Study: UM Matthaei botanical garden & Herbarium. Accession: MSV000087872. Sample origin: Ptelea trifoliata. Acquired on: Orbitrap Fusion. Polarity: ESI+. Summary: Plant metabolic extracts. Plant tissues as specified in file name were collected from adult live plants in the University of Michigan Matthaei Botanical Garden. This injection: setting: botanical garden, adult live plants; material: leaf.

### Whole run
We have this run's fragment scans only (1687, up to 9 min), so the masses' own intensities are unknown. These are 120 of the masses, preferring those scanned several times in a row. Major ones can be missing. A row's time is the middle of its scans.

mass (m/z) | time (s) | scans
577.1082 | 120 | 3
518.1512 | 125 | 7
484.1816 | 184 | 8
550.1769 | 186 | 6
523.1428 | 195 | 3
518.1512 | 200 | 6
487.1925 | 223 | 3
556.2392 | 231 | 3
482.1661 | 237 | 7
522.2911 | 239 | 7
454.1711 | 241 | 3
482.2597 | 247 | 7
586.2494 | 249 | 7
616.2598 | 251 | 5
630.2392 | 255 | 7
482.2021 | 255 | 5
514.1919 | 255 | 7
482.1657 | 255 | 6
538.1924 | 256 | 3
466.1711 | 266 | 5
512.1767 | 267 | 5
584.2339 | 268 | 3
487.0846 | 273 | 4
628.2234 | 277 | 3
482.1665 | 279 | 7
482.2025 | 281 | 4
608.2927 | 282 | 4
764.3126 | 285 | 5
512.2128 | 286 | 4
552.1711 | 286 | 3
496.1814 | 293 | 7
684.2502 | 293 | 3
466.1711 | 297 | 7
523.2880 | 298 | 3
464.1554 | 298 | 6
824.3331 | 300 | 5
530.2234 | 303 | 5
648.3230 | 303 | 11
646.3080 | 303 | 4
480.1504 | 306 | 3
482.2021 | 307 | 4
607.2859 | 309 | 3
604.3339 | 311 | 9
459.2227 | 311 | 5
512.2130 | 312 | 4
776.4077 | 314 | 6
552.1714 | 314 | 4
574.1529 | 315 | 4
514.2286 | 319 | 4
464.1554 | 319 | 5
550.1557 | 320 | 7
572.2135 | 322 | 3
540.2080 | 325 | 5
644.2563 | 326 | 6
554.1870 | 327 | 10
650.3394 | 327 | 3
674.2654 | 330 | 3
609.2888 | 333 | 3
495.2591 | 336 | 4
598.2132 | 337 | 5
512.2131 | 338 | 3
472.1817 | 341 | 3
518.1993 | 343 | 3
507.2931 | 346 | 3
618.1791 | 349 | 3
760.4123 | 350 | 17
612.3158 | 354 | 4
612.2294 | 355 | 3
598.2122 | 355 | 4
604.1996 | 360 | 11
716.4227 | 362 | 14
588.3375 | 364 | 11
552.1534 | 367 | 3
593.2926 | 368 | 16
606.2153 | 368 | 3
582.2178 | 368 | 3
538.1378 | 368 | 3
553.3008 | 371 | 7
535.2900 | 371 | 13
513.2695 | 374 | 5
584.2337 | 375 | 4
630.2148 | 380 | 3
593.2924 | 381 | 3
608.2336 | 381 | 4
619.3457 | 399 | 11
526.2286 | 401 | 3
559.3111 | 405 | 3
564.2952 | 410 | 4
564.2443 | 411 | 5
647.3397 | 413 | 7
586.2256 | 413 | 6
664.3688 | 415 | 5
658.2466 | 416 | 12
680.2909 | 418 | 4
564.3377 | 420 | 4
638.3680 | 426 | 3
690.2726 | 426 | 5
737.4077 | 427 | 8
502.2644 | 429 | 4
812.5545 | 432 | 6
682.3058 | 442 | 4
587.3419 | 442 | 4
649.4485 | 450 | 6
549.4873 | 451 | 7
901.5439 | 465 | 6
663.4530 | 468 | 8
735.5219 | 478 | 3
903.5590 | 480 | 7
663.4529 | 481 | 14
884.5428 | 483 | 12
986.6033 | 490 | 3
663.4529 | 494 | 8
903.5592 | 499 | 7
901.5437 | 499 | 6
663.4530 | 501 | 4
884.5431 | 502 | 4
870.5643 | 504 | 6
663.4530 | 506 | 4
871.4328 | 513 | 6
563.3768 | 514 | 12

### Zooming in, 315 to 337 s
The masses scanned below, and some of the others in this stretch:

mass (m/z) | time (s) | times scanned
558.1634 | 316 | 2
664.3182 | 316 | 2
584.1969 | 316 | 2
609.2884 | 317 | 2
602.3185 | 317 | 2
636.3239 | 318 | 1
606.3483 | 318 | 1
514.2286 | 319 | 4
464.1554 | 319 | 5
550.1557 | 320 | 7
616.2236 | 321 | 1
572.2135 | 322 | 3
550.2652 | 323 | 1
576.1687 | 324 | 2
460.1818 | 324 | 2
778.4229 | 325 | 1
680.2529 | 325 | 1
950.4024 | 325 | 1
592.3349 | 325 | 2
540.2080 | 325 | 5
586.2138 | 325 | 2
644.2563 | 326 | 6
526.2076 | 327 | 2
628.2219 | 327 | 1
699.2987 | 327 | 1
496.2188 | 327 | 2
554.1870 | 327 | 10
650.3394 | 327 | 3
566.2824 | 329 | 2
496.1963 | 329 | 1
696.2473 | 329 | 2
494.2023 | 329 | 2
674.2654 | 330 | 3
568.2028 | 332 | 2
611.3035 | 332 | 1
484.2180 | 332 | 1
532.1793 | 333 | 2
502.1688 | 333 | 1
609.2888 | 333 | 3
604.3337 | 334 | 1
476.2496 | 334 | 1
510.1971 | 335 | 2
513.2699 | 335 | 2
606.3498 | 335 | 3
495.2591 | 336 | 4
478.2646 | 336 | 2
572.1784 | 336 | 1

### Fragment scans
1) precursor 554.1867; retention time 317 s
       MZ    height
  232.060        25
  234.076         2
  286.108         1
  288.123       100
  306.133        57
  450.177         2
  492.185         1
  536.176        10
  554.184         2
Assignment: The ion is C25H32NO13+. (p = 1.00).
Peaks:
  232.060 C12H10NO4+
  288.123 C16H18NO4+
  306.133 C16H20NO5+
  536.176 C25H30NO12+ (H2O lost)
  554.184 precursor

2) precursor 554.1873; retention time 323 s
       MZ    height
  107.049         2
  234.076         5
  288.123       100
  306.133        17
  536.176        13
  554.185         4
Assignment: The ion is C25H32NO13+. (p = 1.00).
Peaks:
  234.076 C12H12NO4+
  288.123 C16H18NO4+
  306.133 C16H20NO5+
  536.176 C25H30NO12+ (H2O lost)
  554.185 precursor

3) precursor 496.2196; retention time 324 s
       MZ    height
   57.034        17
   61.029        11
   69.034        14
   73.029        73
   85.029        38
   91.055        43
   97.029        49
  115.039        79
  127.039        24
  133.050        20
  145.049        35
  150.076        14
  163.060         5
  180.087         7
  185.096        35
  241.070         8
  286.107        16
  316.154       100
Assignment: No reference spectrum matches. Candidate ion formulas, none certain: C24H34NO10+ 0.23. By mass alone: 115.039 C5H7O3+, 97.029 C5H5O2+, 91.055 C7H7+, 85.029 C4H5O2+, 73.029 C3H5O2+, 69.034 C4H5O+, 61.029 C2H5O2+, 57.034 C3H5O+.

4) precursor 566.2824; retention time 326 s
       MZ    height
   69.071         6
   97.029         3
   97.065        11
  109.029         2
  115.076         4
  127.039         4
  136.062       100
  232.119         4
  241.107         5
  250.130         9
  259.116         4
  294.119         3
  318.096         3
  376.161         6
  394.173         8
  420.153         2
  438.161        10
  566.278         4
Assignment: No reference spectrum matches. Formula: undetermined. By mass alone: 97.065 C6H9O+, 69.071 C5H9+.

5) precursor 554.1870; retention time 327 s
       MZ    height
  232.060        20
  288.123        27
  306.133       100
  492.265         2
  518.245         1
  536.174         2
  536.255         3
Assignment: The ion is C25H32NO13+. (p = 0.98).
Peaks:
  232.060 C12H10NO4+
  288.123 C16H18NO4+
  306.133 C16H20NO5+

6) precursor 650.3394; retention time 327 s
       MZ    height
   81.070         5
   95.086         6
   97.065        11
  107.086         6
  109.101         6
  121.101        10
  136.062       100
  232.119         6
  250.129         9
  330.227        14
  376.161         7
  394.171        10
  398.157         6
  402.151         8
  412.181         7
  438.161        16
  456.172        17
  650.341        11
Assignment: Tentative composition C31H48N5O10+. (p = 0.78).
Peaks:
  81.070 C6H9+
  95.086 C7H11+
  97.065 C6H9O+
  107.086 C8H11+
  109.101 C8H13+
  121.101 C9H13+
  136.062 C5H6N5+
  398.157 C17H24N3O8+
  402.151 C16H24N3O9+
  438.161 C18H24N5O8+
  456.172 C18H26N5O9+
  650.341 precursor

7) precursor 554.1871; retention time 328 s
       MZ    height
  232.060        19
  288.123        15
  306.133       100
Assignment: Likely formula C25H31NO13 ([M+H]+, ion C25H32NO13+). (p = 0.86).
Peaks:
  232.060 C12H10NO4+
  288.123 C16H18NO4+
  306.133 C16H20NO5+

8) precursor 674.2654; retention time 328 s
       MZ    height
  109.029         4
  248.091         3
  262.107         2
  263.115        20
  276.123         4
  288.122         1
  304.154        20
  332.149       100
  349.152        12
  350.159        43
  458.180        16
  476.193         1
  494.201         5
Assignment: Tentative composition C30H44NO16+. (p = 0.58).
Peaks:
  263.115 C14H17NO4+•
  304.154 C17H22NO4+
  332.149 C18H22NO5+
  349.152 C18H23NO6+•
  350.159 C18H24NO6+
  458.180 C21H30O11+•
  494.201 C24H32NO10+

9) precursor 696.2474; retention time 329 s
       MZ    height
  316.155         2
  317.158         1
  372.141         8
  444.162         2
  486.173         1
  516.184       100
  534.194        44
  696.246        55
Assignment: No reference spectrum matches. Candidate ion formulas, none certain: C30H43NNaO16+ 0.41. Mass differences fit C6H10O5 to 534.194, C6H12O6 to 516.184.

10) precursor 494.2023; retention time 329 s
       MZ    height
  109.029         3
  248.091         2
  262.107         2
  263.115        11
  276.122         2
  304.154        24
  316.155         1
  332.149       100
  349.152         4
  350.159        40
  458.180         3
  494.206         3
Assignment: The ion is C24H32NO10+. (p = 0.97).
Peaks:
  263.115 C14H17NO4+•
  304.154 C17H22NO4+
  332.149 C18H22NO5+
  350.159 C18H24NO6+
  494.206 precursor

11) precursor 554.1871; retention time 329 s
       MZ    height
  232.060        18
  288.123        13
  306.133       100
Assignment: Likely formula C25H31NO13 ([M+H]+, ion C25H32NO13+). (p = 0.86).
Peaks:
  232.060 C12H10NO4+
  288.123 C16H18NO4+
  306.133 C16H20NO5+

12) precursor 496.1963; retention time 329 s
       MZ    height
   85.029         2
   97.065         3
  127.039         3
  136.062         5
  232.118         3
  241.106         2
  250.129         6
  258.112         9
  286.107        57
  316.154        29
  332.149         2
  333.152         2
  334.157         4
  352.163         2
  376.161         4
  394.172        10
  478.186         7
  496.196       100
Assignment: Tentative composition C27H30NO8+. (p = 0.51).
Peaks:
  97.065 C6H9O+
  127.039 C6H7O3+
  232.118 C10H18NO5+
  241.106 C12H17O5+
  250.129 C10H20NO6+
  258.112 C15H16NO3+
  286.107 C16H16NO4+
  316.154 C18H22NO4+
  478.186 C27H28NO7+ (H2O lost)
  496.196 precursor

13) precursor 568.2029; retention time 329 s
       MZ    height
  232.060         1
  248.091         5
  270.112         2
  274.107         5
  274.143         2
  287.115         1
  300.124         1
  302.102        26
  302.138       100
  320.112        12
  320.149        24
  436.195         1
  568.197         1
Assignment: Likely formula C26H33NO13 ([M+H]+, ion C26H34NO13+). (p = 0.81).
Peaks:
  248.091 C13H14NO4+
  274.107 C15H16NO4+
  302.102 C16H16NO5+
  302.138 C17H20NO4+
  320.112 C16H18NO6+
  320.149 C17H22NO5+
  568.197 precursor

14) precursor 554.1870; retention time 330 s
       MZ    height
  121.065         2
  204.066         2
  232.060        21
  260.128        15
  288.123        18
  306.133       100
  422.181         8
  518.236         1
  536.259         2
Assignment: The ion is C25H32NO13+. (p = 0.98).
Peaks:
  232.060 C12H10NO4+
  260.128 C15H18NO3+
  288.123 C16H18NO4+
  306.133 C16H20NO5+
  422.181 C21H28NO8+

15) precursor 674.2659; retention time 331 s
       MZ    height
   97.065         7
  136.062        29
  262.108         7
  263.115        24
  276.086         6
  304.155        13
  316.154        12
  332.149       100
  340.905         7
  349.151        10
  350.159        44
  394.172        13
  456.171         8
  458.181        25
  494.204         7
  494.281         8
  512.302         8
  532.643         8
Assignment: Tentative composition C30H44NO16+. (p = 0.58).
Peaks:
  97.065 C6H9O+
  262.108 C14H16NO4+
  263.115 C14H17NO4+•
  276.086 C14H14NO5+
  304.155 C17H22NO4+
  316.154 C18H22NO4+
  332.149 C18H22NO5+
  349.151 C15H25O9+
  350.159 C18H24NO6+
  394.172 C16H28NO10+
  456.171 C17H30NO13+
  458.181 C21H30O11+•
  494.204 C24H32NO10+

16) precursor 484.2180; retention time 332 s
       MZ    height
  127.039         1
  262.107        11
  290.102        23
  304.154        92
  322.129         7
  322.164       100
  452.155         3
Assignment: Likely formula C23H33NO10 ([M+H]+, ion C23H34NO10+). (p = 0.91).
Peaks:
  262.107 C14H16NO4+
  290.102 C15H16NO5+
  304.154 C17H22NO4+
  322.129 C16H20NO6+
  322.164 C17H24NO5+

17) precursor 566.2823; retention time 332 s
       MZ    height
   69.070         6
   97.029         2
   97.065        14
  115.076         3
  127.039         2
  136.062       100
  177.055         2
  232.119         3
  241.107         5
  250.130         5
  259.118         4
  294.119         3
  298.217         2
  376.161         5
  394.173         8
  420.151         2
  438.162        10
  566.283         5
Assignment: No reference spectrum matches. Formula: undetermined. By mass alone: 97.065 C6H9O+, 69.070 C5H9+.

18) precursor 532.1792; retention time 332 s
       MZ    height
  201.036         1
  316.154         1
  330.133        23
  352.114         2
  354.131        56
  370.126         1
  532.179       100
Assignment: Tentative composition C24H31NNaO11+. This ion alone may not settle the call. (p = 0.87).
Peaks:
  354.131 C18H21NNaO5+
  532.179 precursor

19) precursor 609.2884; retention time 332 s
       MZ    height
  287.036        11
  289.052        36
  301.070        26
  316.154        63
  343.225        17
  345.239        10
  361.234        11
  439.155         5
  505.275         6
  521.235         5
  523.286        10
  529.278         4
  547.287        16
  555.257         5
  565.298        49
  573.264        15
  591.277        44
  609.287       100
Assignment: Likely formula C29H46O12 ([M+Na]+, ion C29H46NaO12+). (p = 0.94).
Peaks:
  287.036 C9H12NaO9+
  289.052 C9H14NaO9+
  301.070 C16H13O6+
  345.239 C20H34NaO3+
  361.234 C20H34NaO4+
  521.235 C25H38NaO10+ (C4H8O2 lost)
  523.286 C26H44NaO9+ (C3H2O3 lost)
  529.278 C28H42NaO8+ (CH4O4 lost)
  547.287 C28H44NaO9+ (CH2O3 lost)
  565.298 C28H46NaO10+ (CO2 lost)
  591.277 C29H44NaO11+ (H2O lost)
  609.287 precursor

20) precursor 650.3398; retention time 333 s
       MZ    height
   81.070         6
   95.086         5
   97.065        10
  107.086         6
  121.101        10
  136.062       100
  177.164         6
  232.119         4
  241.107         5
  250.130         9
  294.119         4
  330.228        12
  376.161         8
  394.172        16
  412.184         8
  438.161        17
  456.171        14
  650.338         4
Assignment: Tentative composition C31H48N5O10+. (p = 0.78).
Peaks:
  81.070 C6H9+
  95.086 C7H11+
  97.065 C6H9O+
  107.086 C8H11+
  121.101 C9H13+
  136.062 C5H6N5+
  177.164 C13H21+
  241.107 C12H17O5+
  412.184 C17H26N5O7+
  438.161 C18H24N5O8+
  456.171 C18H26N5O9+
  650.338 precursor

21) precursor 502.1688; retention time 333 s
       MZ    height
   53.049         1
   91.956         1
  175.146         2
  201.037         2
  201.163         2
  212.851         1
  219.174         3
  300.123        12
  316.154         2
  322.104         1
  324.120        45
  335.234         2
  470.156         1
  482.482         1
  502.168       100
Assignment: Likely formula C23H29NO10 ([M+Na]+, ion C23H29NNaO10+). (p = 0.83).
Peaks:
  201.163 C15H21+
  219.174 C15H23O+
  300.123 C17H18NO4+
  324.120 C17H19NNaO4+
  502.168 precursor

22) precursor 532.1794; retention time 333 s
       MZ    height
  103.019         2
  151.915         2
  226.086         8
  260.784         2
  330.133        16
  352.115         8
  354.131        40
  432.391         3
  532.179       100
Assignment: Tentative composition C24H31NNaO11+. This ion alone may not settle the call. (p = 0.87).
Peaks:
  226.086 C14H12NO2+
  352.115 C18H19NNaO5+
  354.131 C18H21NNaO5+
  532.179 precursor

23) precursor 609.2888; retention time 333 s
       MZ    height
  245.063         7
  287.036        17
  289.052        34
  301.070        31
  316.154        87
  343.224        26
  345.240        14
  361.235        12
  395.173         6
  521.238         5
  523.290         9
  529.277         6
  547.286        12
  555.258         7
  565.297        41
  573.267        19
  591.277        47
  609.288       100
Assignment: Likely formula C29H46O12 ([M+Na]+, ion C29H46NaO12+). (p = 0.94).
Peaks:
  245.063 C8H14NaO7+
  289.052 C9H14NaO9+
  343.224 C20H32NaO3+
  345.240 C20H34NaO3+
  361.235 C20H34NaO4+
  529.277 C28H42NaO8+ (CH4O4 lost)
  547.286 C28H44NaO9+ (CH2O3 lost)
  565.297 C28H46NaO10+ (CO2 lost)
  591.277 C29H44NaO11+ (H2O lost)
  609.288 precursor

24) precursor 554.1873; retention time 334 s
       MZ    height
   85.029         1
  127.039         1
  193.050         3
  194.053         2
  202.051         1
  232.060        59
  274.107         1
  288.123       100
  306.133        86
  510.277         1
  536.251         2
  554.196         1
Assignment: Likely formula C25H31NO13 ([M+H]+, ion C25H32NO13+). (p = 0.86).
Peaks:
  232.060 C12H10NO4+
  288.123 C16H18NO4+
  306.133 C16H20NO5+

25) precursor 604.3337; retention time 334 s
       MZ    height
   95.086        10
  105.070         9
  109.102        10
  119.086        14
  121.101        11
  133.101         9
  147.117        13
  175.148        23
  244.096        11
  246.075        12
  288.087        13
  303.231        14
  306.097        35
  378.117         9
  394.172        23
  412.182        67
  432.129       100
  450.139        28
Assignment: Elutes with scan 19, and together they fit one molecule, C29H46O12, as [M+Na]+ there and [M+NH4]+ here. So this ion is probably C29H50NO12+.
Peaks:
  95.086 C7H11+
  105.070 C8H9+
  109.102 C8H13+
  119.086 C9H11+
  121.101 C9H13+
  133.101 C10H13+
  147.117 C11H15+
  175.148 C13H19+
  244.096 C14H14NO3+
  246.075 C13H12NO4+
  288.087 C15H14NO5+
  303.231 C20H31O2+
  306.097 C15H16NO6+
  394.172 C16H28NO10+
  412.182 C16H30NO11+
  432.129 C18H24O12+•

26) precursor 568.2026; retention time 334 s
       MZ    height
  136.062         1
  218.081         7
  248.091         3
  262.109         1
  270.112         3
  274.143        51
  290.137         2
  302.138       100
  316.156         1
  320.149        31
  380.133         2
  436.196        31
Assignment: Likely formula C26H33NO13 ([M+H]+, ion C26H34NO13+). (p = 0.81).
Peaks:
  218.081 C12H12NO3+
  274.143 C16H20NO3+
  302.138 C17H20NO4+
  320.149 C17H22NO5+
  436.196 C22H30NO8+

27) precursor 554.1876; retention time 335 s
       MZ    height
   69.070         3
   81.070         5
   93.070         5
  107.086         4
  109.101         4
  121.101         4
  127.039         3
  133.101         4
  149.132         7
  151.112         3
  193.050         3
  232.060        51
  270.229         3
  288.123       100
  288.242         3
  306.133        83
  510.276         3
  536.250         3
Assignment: Likely formula C25H31NO13 ([M+H]+, ion C25H32NO13+). (p = 0.82).
Peaks:
  81.070 C6H9+
  93.070 C7H9+
  133.101 C10H13+
  149.132 C11H17+
  232.060 C12H10NO4+
  288.123 C16H18NO4+
  306.133 C16H20NO5+

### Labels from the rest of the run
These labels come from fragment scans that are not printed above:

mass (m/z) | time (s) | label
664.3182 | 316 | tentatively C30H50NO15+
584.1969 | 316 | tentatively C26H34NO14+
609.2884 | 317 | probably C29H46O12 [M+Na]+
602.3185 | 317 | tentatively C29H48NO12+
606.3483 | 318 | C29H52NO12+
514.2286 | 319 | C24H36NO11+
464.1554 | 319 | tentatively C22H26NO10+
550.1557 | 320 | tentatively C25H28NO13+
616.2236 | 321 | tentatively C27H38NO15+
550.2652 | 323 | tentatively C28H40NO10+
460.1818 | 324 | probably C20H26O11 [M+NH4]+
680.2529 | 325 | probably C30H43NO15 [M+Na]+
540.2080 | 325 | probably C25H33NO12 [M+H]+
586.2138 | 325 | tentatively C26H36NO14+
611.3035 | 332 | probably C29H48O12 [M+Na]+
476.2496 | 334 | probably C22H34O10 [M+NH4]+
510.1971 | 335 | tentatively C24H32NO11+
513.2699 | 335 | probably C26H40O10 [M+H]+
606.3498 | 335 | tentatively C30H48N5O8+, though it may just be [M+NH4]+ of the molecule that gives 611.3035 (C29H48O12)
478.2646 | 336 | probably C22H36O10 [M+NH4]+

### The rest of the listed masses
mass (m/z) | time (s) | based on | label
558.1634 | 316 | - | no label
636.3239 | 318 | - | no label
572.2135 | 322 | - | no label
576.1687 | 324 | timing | probably [M+Na]+ of the molecule that gives 554.1870 (C25H31NO13)
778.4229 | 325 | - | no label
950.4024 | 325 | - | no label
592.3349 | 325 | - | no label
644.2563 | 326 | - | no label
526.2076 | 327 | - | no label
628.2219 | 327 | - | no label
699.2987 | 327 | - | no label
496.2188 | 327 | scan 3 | no label
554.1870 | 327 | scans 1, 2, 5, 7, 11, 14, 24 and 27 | probably C25H31NO13 [M+H]+
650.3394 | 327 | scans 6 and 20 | tentatively C31H48N5O10+
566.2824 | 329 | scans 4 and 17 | no label
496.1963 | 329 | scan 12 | tentatively C27H30NO8+
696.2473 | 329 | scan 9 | no label
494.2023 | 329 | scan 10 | C24H32NO10+
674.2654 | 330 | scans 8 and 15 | tentatively C30H44NO16+
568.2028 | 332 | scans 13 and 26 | probably C26H33NO13 [M+H]+
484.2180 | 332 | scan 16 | probably C23H33NO10 [M+H]+
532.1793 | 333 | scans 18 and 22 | tentatively C24H31NNaO11+
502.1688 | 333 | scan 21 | probably C23H29NO10 [M+Na]+
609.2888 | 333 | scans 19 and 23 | probably C29H46O12 [M+Na]+
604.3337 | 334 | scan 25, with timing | probably [M+NH4]+ of the molecule that gives 609.2888 (C29H46O12)
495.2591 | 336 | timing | probably [M+H-H2O]+ of the molecule that gives 513.2699 (C26H40O10)
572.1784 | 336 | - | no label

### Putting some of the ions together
- At 327 s, 2 masses probably come from one molecule, C25H31NO13: 554.1870 [M+H]+ and 576.1687 [M+Na]+.
- At 333 s, 2 masses probably come from one molecule, C29H46O12: 609.2888 [M+Na]+ and 604.3337 [M+NH4]+.
- At 335 s, 2 masses probably come from one molecule, C26H40O10: 513.2699 [M+H]+ and 495.2591 [M+H-H2O]+.